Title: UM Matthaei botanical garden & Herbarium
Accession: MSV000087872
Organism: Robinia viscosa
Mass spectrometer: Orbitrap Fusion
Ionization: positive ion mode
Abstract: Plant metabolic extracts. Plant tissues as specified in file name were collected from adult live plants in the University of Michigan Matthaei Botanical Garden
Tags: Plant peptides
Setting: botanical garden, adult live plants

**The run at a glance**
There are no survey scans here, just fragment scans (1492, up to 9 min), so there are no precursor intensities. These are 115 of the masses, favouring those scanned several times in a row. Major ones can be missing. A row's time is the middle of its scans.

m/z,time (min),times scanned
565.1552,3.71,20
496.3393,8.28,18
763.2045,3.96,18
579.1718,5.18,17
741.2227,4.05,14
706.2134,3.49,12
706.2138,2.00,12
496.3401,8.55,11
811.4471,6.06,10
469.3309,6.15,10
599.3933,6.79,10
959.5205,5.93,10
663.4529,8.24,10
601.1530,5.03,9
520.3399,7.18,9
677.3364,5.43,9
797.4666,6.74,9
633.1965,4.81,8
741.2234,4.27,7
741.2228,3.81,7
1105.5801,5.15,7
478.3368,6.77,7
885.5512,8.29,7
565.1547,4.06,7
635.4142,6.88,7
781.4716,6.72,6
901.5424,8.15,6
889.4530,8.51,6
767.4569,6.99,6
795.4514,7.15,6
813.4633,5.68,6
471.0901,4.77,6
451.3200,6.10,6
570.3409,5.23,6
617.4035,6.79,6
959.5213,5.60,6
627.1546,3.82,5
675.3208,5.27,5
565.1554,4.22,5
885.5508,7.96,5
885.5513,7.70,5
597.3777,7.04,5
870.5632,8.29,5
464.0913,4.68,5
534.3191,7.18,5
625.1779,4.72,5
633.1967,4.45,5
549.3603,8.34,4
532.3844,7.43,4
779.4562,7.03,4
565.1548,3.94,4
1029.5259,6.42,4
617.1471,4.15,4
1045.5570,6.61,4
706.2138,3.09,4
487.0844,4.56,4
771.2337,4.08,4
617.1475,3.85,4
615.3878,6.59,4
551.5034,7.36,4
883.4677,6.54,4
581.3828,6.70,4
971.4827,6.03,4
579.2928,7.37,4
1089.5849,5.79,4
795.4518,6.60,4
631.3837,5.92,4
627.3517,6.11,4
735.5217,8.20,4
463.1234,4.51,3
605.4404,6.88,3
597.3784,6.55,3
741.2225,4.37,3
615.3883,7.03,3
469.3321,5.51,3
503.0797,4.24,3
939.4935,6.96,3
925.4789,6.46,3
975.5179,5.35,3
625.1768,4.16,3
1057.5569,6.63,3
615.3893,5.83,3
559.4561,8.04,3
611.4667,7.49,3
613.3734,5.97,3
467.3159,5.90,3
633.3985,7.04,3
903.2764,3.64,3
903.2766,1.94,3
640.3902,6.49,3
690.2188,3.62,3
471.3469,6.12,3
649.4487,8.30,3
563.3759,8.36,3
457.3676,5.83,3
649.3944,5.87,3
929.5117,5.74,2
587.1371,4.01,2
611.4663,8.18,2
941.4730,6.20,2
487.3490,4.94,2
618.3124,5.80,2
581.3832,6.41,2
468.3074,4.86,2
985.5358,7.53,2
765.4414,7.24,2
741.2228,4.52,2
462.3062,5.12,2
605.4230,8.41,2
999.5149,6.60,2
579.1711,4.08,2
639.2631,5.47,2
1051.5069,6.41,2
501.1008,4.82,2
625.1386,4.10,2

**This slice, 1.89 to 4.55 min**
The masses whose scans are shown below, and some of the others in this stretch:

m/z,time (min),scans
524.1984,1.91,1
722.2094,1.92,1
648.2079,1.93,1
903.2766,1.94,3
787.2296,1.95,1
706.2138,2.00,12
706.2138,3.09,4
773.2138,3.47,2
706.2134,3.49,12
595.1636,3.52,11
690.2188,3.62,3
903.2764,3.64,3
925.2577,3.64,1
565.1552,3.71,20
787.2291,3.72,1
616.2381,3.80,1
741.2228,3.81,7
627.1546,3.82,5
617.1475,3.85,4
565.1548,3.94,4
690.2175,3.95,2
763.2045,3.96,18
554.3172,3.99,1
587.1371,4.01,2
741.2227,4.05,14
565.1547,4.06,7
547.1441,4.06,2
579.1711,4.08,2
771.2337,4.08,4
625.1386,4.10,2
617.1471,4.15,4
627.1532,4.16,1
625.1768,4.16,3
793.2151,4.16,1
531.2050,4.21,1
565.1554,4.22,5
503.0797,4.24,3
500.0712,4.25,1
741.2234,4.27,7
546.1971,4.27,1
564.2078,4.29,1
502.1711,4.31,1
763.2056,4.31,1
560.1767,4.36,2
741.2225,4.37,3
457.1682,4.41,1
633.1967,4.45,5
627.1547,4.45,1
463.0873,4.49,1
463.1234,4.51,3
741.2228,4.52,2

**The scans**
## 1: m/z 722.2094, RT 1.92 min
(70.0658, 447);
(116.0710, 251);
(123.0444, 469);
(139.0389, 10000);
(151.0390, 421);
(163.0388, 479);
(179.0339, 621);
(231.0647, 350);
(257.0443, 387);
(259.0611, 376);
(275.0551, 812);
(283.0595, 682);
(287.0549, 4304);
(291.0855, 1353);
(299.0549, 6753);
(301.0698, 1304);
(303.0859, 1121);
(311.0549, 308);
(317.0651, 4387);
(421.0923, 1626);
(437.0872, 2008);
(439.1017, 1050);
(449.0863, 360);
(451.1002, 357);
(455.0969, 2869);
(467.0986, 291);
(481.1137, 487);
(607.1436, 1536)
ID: Tentative composition C36H36NO15+. Estimated probability 0.55.
Assigned peaks:
70.0658 C4H8N+
123.0444 C7H7O2+
139.0389 C7H7O3+
151.0390 C8H7O3+
163.0388 C9H7O3+
179.0339 C9H7O4+
275.0551 C14H11O6+
283.0595 C16H11O5+
287.0549 C15H11O6+
291.0855 C15H15O6+
299.0549 C16H11O6+
301.0698 C16H13O6+
303.0859 C16H15O6+
317.0651 C16H13O7+
421.0923 C23H17O8+
437.0872 C23H17O9+
439.1017 C23H19O9+
455.0969 C23H19O10+
481.1137 C25H21O10+
607.1436 C31H27O13+

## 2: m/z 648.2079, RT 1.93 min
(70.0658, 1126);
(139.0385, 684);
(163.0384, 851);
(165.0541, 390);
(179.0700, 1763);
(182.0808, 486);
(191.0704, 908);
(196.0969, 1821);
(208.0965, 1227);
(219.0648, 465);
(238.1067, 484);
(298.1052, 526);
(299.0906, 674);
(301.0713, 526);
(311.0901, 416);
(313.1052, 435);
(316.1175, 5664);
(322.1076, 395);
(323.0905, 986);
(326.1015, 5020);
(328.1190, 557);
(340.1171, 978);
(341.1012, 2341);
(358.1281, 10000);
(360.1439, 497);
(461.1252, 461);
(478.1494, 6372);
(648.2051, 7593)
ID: Likely formula C34H33NO12 ([M+H]+, ion C34H34NO12+). Estimated probability 0.92.
Assigned peaks:
70.0658 C4H8N+
139.0385 C7H7O3+
163.0384 C9H7O3+
179.0700 C10H11O3+
182.0808 C9H12NO3+
191.0704 C11H11O3+
196.0969 C10H14NO3+
208.0965 C11H14NO3+
219.0648 C12H11O4+
238.1067 C12H16NO4+
299.0906 C17H15O5+
301.0713 C16H13O6+
311.0901 C18H15O5+
316.1175 C17H18NO5+
323.0905 C19H15O5+
326.1015 C18H16NO5+
328.1190 C18H18NO5+
340.1171 C19H18NO5+
341.1012 C19H17O6+
358.1281 C19H20NO6+
360.1439 C19H22NO6+
461.1252 C26H21O8+
478.1494 C26H24NO8+
648.2051 C34H34NO12+ precursor

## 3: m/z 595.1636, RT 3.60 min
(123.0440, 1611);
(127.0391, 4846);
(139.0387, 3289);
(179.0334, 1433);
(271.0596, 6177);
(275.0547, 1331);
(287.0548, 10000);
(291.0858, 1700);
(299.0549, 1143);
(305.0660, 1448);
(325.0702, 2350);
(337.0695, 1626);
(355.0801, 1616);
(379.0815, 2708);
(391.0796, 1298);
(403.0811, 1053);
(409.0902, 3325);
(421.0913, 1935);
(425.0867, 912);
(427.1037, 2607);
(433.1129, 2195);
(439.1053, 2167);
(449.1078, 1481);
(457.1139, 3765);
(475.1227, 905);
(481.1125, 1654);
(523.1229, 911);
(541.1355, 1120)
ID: Ion formula C27H31O15+; adduct and structure open. A better scan would help confirm this. Estimated probability 0.98.
Assigned peaks:
123.0440 C7H7O2+
127.0391 C6H7O3+
139.0387 C7H7O3+
179.0334 C9H7O4+
271.0596 C15H11O5+
275.0547 C14H11O6+
287.0548 C15H11O6+
291.0858 C15H15O6+
299.0549 C16H11O6+
305.0660 C15H13O7+
325.0702 C18H13O6+
337.0695 C19H13O6+
355.0801 C19H15O7+
427.1037 C22H19O9+
433.1129 C21H21O10+
449.1078 C21H21O11+
457.1139 C23H21O10+
475.1227 C23H23O11+
481.1125 C25H21O10+
523.1229 C27H23O11+
541.1355 C27H25O12+

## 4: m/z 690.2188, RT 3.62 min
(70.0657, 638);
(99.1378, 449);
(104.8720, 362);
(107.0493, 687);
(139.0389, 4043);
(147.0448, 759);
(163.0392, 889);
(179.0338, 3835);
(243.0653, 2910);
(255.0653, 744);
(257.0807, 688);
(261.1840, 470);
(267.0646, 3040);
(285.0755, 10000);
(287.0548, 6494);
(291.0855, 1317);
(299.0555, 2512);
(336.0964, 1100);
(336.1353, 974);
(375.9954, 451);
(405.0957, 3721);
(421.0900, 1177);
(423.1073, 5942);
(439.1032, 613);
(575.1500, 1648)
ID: Fragments with one fitting formula: 107.0493 C7H7O+, 70.0657 C4H8N+. Tentative formulas, best first: C36H36NO13+, score 0.45.

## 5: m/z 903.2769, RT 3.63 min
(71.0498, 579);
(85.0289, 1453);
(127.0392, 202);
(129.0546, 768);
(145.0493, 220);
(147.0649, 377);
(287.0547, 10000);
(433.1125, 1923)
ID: Likely formula C39H50O24 ([M+H]+, ion C39H51O24+). Estimated probability 0.99. Class: Flavonoids.
Assigned peaks:
71.0498 C4H7O+
85.0289 C4H5O2+
129.0546 C6H9O3+
287.0547 C15H11O6+
433.1125 C21H21O10+
Chance of each structure for C39H50O24 [M+H]+:
CC1OC(Oc2c(-c3ccc(O)cc3)oc3cc(OC4OC(C)C(O)C(O)C4OC4OC(CO)C(O)C(O)C4OC4OC(CO)C(O)C(O)C4O)cc(O)c3c2=O)C(O)C(O)C1O 0.13
CC1OC(OCC2OC(OC3C(Oc4c(-c5ccc(O)cc5)oc5cc(OC6OC(C)C(O)C(O)C6O)cc(O)c5c4=O)OC(CO)C(O)C3O)C(O)C(O)C2O)C(O)C(O)C1O 0.08
CC1OC(OC2C(O)C(C)OC(Oc3cc(O)c4c(=O)c(OC5OC(COC6OC(CO)C(O)C(O)C6O)C(O)C(O)C5O)c(-c5ccc(O)cc5)oc4c3)C2O)C(O)C(O)C1O 0.07
CC1OC(Oc2cc(O)c3c(=O)c(OC4OC(C)C(OC5OC(CO)C(O)C(O)C5O)C(O)C4O)c(-c4ccc(O)cc4)oc3c2)C(O)C(O)C1OC1OC(CO)C(O)C(O)C1O 0.04
something else 0.68

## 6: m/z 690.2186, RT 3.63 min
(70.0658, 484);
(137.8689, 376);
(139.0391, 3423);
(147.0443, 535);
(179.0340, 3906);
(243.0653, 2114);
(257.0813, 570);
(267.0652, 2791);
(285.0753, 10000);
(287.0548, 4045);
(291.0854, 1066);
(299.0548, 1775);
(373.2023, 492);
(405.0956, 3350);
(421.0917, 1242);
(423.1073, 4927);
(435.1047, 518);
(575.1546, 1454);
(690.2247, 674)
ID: Tentative formulas, best first: C36H36NO13+, score 0.52. Assuming C36H36NO13+: fragments: 575.1546 C31H27O11+, 423.1073 C23H19O8+, 421.0917 C23H17O8+, 405.0956 C23H17O7+, 373.2023 C22H29O5+, 299.0548 C16H11O6+, 291.0854 C15H15O6+, 287.0548 C15H11O6+, 285.0753 C16H13O5+, 267.0652 C16H11O4+, 257.0813 C15H13O4+, 243.0653 C14H11O4+, 179.0340 C9H7O4+, 147.0443 C9H7O2+, 139.0391 C7H7O3+.

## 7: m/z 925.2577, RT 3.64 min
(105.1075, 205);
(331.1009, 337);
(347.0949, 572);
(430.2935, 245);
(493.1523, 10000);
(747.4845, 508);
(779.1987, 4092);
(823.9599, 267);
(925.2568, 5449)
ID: Elutes with scan 5, and the two masses fit one molecule, C39H50O24, as [M+H]+ there and [M+Na]+ here. Tentatively CC1OC(OCC2OC(OC3C(Oc4c(-c5ccc(O)cc5)oc5cc(OC6OC(C)C(O)C(O)C6O)cc(O)c5c4=O)OC(CO)C(O)C3O)C(O)C(O)C2O)C(O)C(O)C1O or a related isomer (C39H50O24, [M+Na]+). Estimated probability 0.52. Class: Flavonoids.
Assigned peaks:
347.0949 C12H20NaO10+
779.1987 C33H40NaO20+
925.2568 C39H50NaO24+ precursor

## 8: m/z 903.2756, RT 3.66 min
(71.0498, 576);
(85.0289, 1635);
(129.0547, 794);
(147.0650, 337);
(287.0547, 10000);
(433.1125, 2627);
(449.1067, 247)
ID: Appears at about the same time as scan 7, and together they fit one molecule, C39H50O24, as [M+Na]+ there and [M+H]+ here. The ion is then C39H51O24+.
Assigned peaks:
71.0498 C4H7O+
85.0289 C4H5O2+
129.0547 C6H9O3+
287.0547 C15H11O6+
433.1125 C21H21O10+
Chance of each structure for C39H50O24 [M+H]+:
CC1OC(Oc2c(-c3ccc(O)cc3)oc3cc(OC4OC(C)C(O)C(O)C4OC4OC(CO)C(O)C(O)C4OC4OC(CO)C(O)C(O)C4O)cc(O)c3c2=O)C(O)C(O)C1O 0.13
CC1OC(OCC2OC(OC3C(Oc4c(-c5ccc(O)cc5)oc5cc(OC6OC(C)C(O)C(O)C6O)cc(O)c5c4=O)OC(CO)C(O)C3O)C(O)C(O)C2O)C(O)C(O)C1O 0.08
CC1OC(OC2C(O)C(C)OC(Oc3cc(O)c4c(=O)c(OC5OC(COC6OC(CO)C(O)C(O)C6O)C(O)C(O)C5O)c(-c5ccc(O)cc5)oc4c3)C2O)C(O)C(O)C1O 0.07
CC1OC(Oc2cc(O)c3c(=O)c(OC4OC(C)C(OC5OC(CO)C(O)C(O)C5O)C(O)C4O)c(-c4ccc(O)cc4)oc3c2)C(O)C(O)C1OC1OC(CO)C(O)C(O)C1O 0.04
something else 0.68

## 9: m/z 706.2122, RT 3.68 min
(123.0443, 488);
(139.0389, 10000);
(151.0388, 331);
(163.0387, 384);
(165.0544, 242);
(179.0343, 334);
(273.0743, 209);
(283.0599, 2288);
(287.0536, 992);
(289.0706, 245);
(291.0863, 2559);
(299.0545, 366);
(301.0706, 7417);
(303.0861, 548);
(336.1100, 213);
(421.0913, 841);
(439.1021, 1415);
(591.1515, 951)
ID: Tentative composition C36H36NO14+. Estimated probability 0.51.
Assigned peaks:
123.0443 C7H7O2+
139.0389 C7H7O3+
283.0599 C16H11O5+
291.0863 C15H15O6+
301.0706 C16H13O6+
303.0861 C16H15O6+
421.0913 C23H17O8+
439.1021 C23H19O9+
591.1515 C31H27O12+

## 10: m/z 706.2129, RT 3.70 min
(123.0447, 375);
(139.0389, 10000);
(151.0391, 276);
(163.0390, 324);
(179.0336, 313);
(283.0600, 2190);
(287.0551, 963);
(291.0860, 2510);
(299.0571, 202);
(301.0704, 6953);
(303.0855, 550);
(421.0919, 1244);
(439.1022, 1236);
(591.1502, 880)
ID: Tentative composition C36H36NO14+. Estimated probability 0.51.
Assigned peaks:
139.0389 C7H7O3+
283.0600 C16H11O5+
287.0551 C15H11O6+
291.0860 C15H15O6+
301.0704 C16H13O6+
303.0855 C16H15O6+
421.0919 C23H17O8+
439.1022 C23H19O9+
591.1502 C31H27O12+

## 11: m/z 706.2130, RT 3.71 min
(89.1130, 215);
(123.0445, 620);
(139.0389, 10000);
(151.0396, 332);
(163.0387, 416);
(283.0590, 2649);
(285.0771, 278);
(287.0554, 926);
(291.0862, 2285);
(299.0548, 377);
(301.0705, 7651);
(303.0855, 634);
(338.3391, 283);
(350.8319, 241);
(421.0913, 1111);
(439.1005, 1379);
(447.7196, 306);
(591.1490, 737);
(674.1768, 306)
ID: Tentative composition C36H36NO14+. Estimated probability 0.51.
Assigned peaks:
123.0445 C7H7O2+
139.0389 C7H7O3+
163.0387 C9H7O3+
283.0590 C16H11O5+
287.0554 C15H11O6+
291.0862 C15H15O6+
301.0705 C16H13O6+
303.0855 C16H15O6+
421.0913 C23H17O8+
439.1005 C23H19O9+
591.1490 C31H27O12+

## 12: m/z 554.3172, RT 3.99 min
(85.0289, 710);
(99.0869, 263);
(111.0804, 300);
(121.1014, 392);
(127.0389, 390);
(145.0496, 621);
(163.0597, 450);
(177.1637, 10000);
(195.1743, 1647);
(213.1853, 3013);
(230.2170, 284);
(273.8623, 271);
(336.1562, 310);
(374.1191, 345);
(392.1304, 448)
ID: Likely formula C25H44O12 ([M+NH4]+, ion C25H48NO12+). Estimated probability 0.98.
Assigned peaks:
85.0289 C4H5O2+
145.0496 C6H9O4+
163.0597 C6H11O5+
177.1637 C13H21+
195.1743 C13H23O+
213.1853 C13H25O2+

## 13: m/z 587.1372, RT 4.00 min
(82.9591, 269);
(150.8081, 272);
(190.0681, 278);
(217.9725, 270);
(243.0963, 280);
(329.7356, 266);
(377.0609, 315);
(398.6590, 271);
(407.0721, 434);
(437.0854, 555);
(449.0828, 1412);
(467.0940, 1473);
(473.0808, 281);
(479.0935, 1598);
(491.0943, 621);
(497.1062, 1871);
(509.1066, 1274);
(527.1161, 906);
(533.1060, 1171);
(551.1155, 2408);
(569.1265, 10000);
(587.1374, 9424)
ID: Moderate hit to Schaftoside, O=c1cc(-c2ccc(O)cc2)oc2c(C3OCC(O)C(O)C3O)c(O)c(C3OC(CO)C(O)C(O)C3O)c(O)c12; C26H28O14 as [M+Na]+. The formula is firmer than the structure. The isomer Isoschaftoside (O=c1cc(-c2ccc(O)cc2)oc2c(C3OC(CO)C(O)C(O)C3O)c(O)c(C3OCC(O)C(O)C3O)c(O)c12) fits about as well.
Assigned peaks:
407.0721 C20H16NaO8+
449.0828 C22H18NaO9+
467.0940 C22H20NaO10+
479.0935 C23H20NaO10+
527.1161 C24H24NaO12+
569.1265 C26H26NaO13+
587.1374 C26H28NaO14+ precursor

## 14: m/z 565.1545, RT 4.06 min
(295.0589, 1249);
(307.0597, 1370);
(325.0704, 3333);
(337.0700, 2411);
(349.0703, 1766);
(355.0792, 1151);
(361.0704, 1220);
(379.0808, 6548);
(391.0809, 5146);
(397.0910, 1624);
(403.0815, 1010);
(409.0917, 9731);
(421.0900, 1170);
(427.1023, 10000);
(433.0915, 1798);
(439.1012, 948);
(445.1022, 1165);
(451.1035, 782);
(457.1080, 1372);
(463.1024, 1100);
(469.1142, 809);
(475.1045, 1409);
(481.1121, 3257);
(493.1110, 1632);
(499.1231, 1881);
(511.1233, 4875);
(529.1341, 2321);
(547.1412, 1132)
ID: Appears at about the same time as scan 13, and the two masses fit one molecule, C26H28O14, as [M+Na]+ there and [M+H]+ here. Going by this scan only: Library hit: Isoschaftoside; C26H28O14; [M+H]+; c1cc(-c2cc(=O)c3c(O)c(C4OCC(O)C(O)C4O)c(O)c(C4OC(CO)C(O)C(O)C4O)c3o2)ccc1O. Ambiguous: Schaftoside (O=c1cc(-c2ccc(O)cc2)oc2c(C3OCC(O)C(O)C3O)c(O)c(C3OC(CO)C(O)C(O)C3O)c(O)c12) fits too.
Assigned peaks:
295.0589 C17H11O5+
307.0597 C18H11O5+
325.0704 C18H13O6+
337.0700 C19H13O6+
397.0910 C21H17O8+
403.0815 C23H15O7+
421.0900 C23H17O8+
427.1023 C22H19O9+
433.0915 C24H17O8+
439.1012 C23H19O9+
451.1035 C24H19O9+
463.1024 C25H19O9+
469.1142 C24H21O10+
475.1045 C26H19O9+
481.1121 C25H21O10+
493.1110 C26H21O10+
499.1231 C25H23O11+
511.1233 C26H23O11+
529.1341 C26H25O12+

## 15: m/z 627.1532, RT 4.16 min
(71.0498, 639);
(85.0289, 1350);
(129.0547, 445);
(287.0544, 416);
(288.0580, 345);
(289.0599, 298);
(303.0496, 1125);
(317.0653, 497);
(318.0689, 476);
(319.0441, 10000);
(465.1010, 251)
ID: Ion formula C27H31O17+; adduct and structure open. Estimated probability 1.00. Class: Flavonoids.
Assigned peaks:
71.0498 C4H7O+
85.0289 C4H5O2+
129.0547 C6H9O3+
287.0544 C15H11O6+
303.0496 C15H11O7+
317.0653 C16H13O7+
319.0441 C15H11O8+

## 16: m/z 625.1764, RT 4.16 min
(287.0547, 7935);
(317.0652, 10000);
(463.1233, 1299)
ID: Ion formula C28H33O16+; adduct and structure open. Estimated probability 1.00. Class: Flavonoids.
Assigned peaks:
287.0547 C15H11O6+
317.0652 C16H13O7+
463.1233 C22H23O11+

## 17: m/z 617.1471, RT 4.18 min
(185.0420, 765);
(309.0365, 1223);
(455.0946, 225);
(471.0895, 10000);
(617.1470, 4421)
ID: [M+Na]+ of C27H30O15: Kaempferol-3-O-glucoside-7-O-rhamnoside, CC1OC(Oc2cc(O)c3c(=O)c(OC4OC(CO)C(O)C(O)C4O)c(-c4ccc(O)cc4)oc3c2)C(O)C(O)C1O, or an isomer much like it. Estimated probability 0.95.
Assigned peaks:
185.0420 C6H10NaO5+
309.0365 C15H10NaO6+
471.0895 C21H20NaO11+
617.1470 C27H30NaO15+ precursor
Chance of each structure for C27H30O15 [M+Na]+:
Kaempferol-3-O-glucoside-7-O-rhamnoside, CC1OC(Oc2cc(O)c3c(=O)c(OC4OC(CO)C(O)C(O)C4O)c(-c4ccc(O)cc4)oc3c2)C(O)C(O)C1O 0.31
kaempferol 3-O-rhamnoside-7-O-glucoside, CC1OC(Oc2c(-c3ccc(O)cc3)oc3cc(OC4OC(CO)C(O)C(O)C4O)cc(O)c3c2=O)C(O)C(O)C1O 0.11
CC1OC(Oc2cc(O)cc3oc(-c4ccc(O)cc4)c(OC4OC(CO)C(O)C(O)C4O)c(=O)c23)C(O)C(O)C1O 0.03
something else 0.55

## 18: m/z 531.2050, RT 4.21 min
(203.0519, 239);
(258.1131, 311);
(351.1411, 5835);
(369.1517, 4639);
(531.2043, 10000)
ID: Ion formula C22H36NaO13+; adduct and structure open. Estimated probability 0.97.
Assigned peaks:
203.0519 C6H12NaO6+
351.1411 C16H24NaO7+
369.1517 C16H26NaO8+
531.2043 C22H36NaO13+ precursor

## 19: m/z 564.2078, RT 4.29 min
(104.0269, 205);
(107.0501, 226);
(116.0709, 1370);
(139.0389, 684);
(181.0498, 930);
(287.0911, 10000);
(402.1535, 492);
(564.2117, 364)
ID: Tentative composition C27H34NO12+. Estimated probability 0.69.
Assigned peaks:
139.0389 C7H7O3+
181.0498 C9H9O4+
287.0911 C16H15O5+
402.1535 C21H24NO7+
564.2117 C27H34NO12+ precursor

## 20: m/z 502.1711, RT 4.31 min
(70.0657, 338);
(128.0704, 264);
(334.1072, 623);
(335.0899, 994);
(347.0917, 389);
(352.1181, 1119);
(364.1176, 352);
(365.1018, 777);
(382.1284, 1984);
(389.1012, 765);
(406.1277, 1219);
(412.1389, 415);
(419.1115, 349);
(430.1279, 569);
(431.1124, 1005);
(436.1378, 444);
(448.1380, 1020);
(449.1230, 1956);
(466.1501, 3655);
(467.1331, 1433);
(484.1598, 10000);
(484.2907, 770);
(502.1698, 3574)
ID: Tentative composition C25H28NO10+. Estimated probability 0.83.
Assigned peaks:
334.1072 C20H16NO4+
335.0899 C20H15O5+
352.1181 C20H18NO5+
365.1018 C21H17O6+
382.1284 C21H20NO6+
389.1012 C23H17O6+
406.1277 C23H20NO6+
412.1389 C22H22NO7+
430.1279 C25H20NO6+
431.1124 C25H19O7+
436.1378 C24H22NO7+
448.1380 C25H22NO7+
449.1230 C25H21O8+
466.1501 C25H24NO8+
467.1331 C25H23O9+
484.1598 C25H26NO9+
502.1698 C25H28NO10+ precursor

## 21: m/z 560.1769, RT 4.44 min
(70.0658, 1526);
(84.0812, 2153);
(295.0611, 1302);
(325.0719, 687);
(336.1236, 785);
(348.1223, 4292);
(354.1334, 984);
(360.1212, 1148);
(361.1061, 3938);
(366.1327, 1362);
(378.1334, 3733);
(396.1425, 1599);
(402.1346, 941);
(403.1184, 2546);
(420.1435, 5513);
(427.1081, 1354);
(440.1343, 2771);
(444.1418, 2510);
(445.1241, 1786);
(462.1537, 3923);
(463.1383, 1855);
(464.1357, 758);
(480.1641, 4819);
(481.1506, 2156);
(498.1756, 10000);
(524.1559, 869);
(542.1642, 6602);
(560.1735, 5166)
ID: Tentative composition C27H30NO12+. Estimated probability 0.82.
Assigned peaks:
70.0658 C4H8N+
84.0812 C5H10N+
295.0611 C17H11O5+
325.0719 C18H13O6+
336.1236 C20H18NO4+
348.1223 C21H18NO4+
354.1334 C20H20NO5+
360.1212 C19H20O7+•
361.1061 C22H17O5+
366.1327 C21H20NO5+
378.1334 C22H20NO5+
402.1346 C24H20NO5+
403.1184 C24H19O6+
420.1435 C24H22NO6+
440.1343 C23H22NO8+
444.1418 C23H24O9+•
445.1241 C18H23NO12+•
462.1537 C26H24NO7+
463.1383 C26H23O8+
464.1357 C25H22NO8+
480.1641 C26H26NO8+
481.1506 C26H25O9+
498.1756 C26H28NO9+
524.1559 C27H26NO10+
542.1642 C27H28NO11+
560.1735 C27H30NO12+ precursor

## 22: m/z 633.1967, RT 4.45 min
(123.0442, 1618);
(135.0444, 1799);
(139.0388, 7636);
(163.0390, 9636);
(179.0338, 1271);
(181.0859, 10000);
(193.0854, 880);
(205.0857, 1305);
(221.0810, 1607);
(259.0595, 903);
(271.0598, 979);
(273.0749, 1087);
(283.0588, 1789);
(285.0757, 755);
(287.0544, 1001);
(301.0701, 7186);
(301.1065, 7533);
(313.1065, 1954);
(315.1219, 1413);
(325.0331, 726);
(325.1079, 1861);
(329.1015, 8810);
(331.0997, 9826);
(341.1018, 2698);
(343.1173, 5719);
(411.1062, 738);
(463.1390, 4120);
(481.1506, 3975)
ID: Likely formula C34H32O12 ([M+H]+, ion C34H33O12+). Estimated probability 0.95.
Assigned peaks:
123.0442 C7H7O2+
135.0444 C8H7O2+
139.0388 C7H7O3+
163.0390 C9H7O3+
179.0338 C9H7O4+
181.0859 C10H13O3+
193.0854 C11H13O3+
205.0857 C12H13O3+
221.0810 C12H13O4+
259.0595 C14H11O5+
271.0598 C15H11O5+
273.0749 C15H13O5+
283.0588 C16H11O5+
285.0757 C16H13O5+
287.0544 C15H11O6+
301.0701 C16H13O6+
301.1065 C17H17O5+
313.1065 C18H17O5+
315.1219 C18H19O5+
325.0331 C17H9O7+
325.1079 C19H17O5+
329.1015 C18H17O6+
341.1018 C19H17O6+
343.1173 C19H19O6+
411.1062 C22H19O8+
463.1390 C26H23O8+
481.1506 C26H25O9+

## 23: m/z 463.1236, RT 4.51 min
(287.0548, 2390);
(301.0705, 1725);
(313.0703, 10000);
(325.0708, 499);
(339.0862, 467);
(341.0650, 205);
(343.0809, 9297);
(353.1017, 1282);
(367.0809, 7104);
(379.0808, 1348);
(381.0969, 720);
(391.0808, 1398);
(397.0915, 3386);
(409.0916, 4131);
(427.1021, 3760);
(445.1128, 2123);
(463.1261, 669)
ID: Ion formula C22H23O11+; adduct and structure open. Estimated probability 1.00. Class: Flavonoids.
Assigned peaks:
287.0548 C15H11O6+
301.0705 C16H13O6+
313.0703 C17H13O6+
325.0708 C18H13O6+
339.0862 C19H15O6+
343.0809 C18H15O7+
353.1017 C20H17O6+
367.0809 C20H15O7+
379.0808 C21H15O7+
381.0969 C21H17O7+
391.0808 C22H15O7+
397.0915 C21H17O8+
409.0916 C22H17O8+
427.1021 C22H19O9+
445.1128 C22H21O10+
463.1261 C22H23O11+ precursor

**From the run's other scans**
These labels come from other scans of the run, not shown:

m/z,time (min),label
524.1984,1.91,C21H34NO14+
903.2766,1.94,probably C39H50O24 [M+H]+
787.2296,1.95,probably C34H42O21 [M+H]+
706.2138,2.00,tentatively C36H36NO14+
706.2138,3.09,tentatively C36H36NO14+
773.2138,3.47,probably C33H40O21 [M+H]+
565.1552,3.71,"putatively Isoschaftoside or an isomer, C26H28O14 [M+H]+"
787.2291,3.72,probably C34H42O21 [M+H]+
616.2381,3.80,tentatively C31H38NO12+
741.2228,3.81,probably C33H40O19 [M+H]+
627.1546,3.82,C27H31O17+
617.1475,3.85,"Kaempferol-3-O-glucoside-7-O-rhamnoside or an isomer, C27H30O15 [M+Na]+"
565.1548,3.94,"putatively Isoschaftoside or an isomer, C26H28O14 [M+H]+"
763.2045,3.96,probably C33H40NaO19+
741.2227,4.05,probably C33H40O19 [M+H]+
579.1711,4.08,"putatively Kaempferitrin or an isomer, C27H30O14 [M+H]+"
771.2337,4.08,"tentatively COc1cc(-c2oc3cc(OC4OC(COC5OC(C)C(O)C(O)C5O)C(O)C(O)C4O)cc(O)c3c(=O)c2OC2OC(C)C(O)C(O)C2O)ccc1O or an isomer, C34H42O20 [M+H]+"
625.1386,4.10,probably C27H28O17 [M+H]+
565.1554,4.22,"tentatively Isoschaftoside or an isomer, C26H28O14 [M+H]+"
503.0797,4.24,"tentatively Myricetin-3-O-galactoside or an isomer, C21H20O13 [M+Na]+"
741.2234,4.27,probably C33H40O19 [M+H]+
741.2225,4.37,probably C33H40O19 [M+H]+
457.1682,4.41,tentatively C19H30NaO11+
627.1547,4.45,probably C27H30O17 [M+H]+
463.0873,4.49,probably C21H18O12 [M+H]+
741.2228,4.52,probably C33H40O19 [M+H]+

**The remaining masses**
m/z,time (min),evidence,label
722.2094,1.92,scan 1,tentatively C36H36NO15+
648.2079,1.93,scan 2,probably C34H33NO12 [M+H]+
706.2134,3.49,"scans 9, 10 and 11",tentatively C36H36NO14+
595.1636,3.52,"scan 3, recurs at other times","probably C27H31O15+ (perhaps background, or a peak's tail)"
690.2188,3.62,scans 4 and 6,no label
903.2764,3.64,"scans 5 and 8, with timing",probably [M+H]+ of the molecule that gives 925.2577 (C39H50O24)
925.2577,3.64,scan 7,"tentatively CC1OC(OCC2OC(OC3C(Oc4c(-c5ccc(O)cc5)oc5cc(OC6OC(C)C(O)C(O)C6O)cc(O)c5c4=O)OC(CO)C(O)C3O)C(O)C(O)C2O)C(O)C(O)C1O or an isomer, C39H50O24 [M+Na]+"
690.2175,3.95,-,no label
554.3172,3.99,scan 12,probably C25H44O12 [M+NH4]+
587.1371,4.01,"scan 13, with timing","tentatively Schaftoside or an isomer, C26H28O14 [M+Na]+, though it may just be [M+Na]+ of the molecule that gives 565.1547 (putatively Isoschaftoside or an isomer)"
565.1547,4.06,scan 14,"putatively Isoschaftoside or an isomer, C26H28O14 [M+H]+"
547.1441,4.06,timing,probably [M+H-H2O]+ of the molecule that gives 565.1547 (putatively Isoschaftoside or an isomer)
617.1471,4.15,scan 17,"Kaempferol-3-O-glucoside-7-O-rhamnoside or an isomer, C27H30O15 [M+Na]+"
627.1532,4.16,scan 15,C27H31O17+
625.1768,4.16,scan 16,C28H33O16+
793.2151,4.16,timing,probably [M+Na]+ of the molecule that gives 771.2337 (C34H42O20)
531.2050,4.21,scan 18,C22H36NaO13+
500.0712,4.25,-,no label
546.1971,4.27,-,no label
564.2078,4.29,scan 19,tentatively C27H34NO12+
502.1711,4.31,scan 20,tentatively C25H28NO10+
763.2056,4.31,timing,probably [M+Na]+ of the molecule that gives 741.2225 (C33H40O19)
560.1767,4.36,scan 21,tentatively C27H30NO12+
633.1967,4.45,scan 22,probably C34H32O12 [M+H]+
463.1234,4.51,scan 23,C22H23O11+

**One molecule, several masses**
- At 3.64 min, 2 masses probably come from one molecule, tentatively CC1OC(OCC2OC(OC3C(Oc4c(-c5ccc(O)cc5)oc5cc(OC6OC(C)C(O)C(O)C6O)cc(O)c5c4=O)OC(CO)C(O)C3O)C(O)C(O)C2O)C(O)C(O)C1O or an isomer (C39H50O24): 925.2577 [M+Na]+ and 903.2764 [M+H]+.
- At 4.06 min, 2 masses probably come from one molecule, putatively Isoschaftoside or an isomer (C26H28O14): 565.1547 [M+H]+ and 547.1441 [M+H-H2O]+.
- At 4.08 min, 2 masses probably come from one molecule, tentatively COc1cc(-c2oc3cc(OC4OC(COC5OC(C)C(O)C(O)C5O)C(O)C(O)C4O)cc(O)c3c(=O)c2OC2OC(C)C(O)C(O)C2O)ccc1O or an isomer (C34H42O20): 771.2337 [M+H]+ and 793.2151 [M+Na]+.
- At 4.37 min, 2 masses probably come from one molecule, C33H40O19: 741.2225 [M+H]+ and 763.2056 [M+Na]+.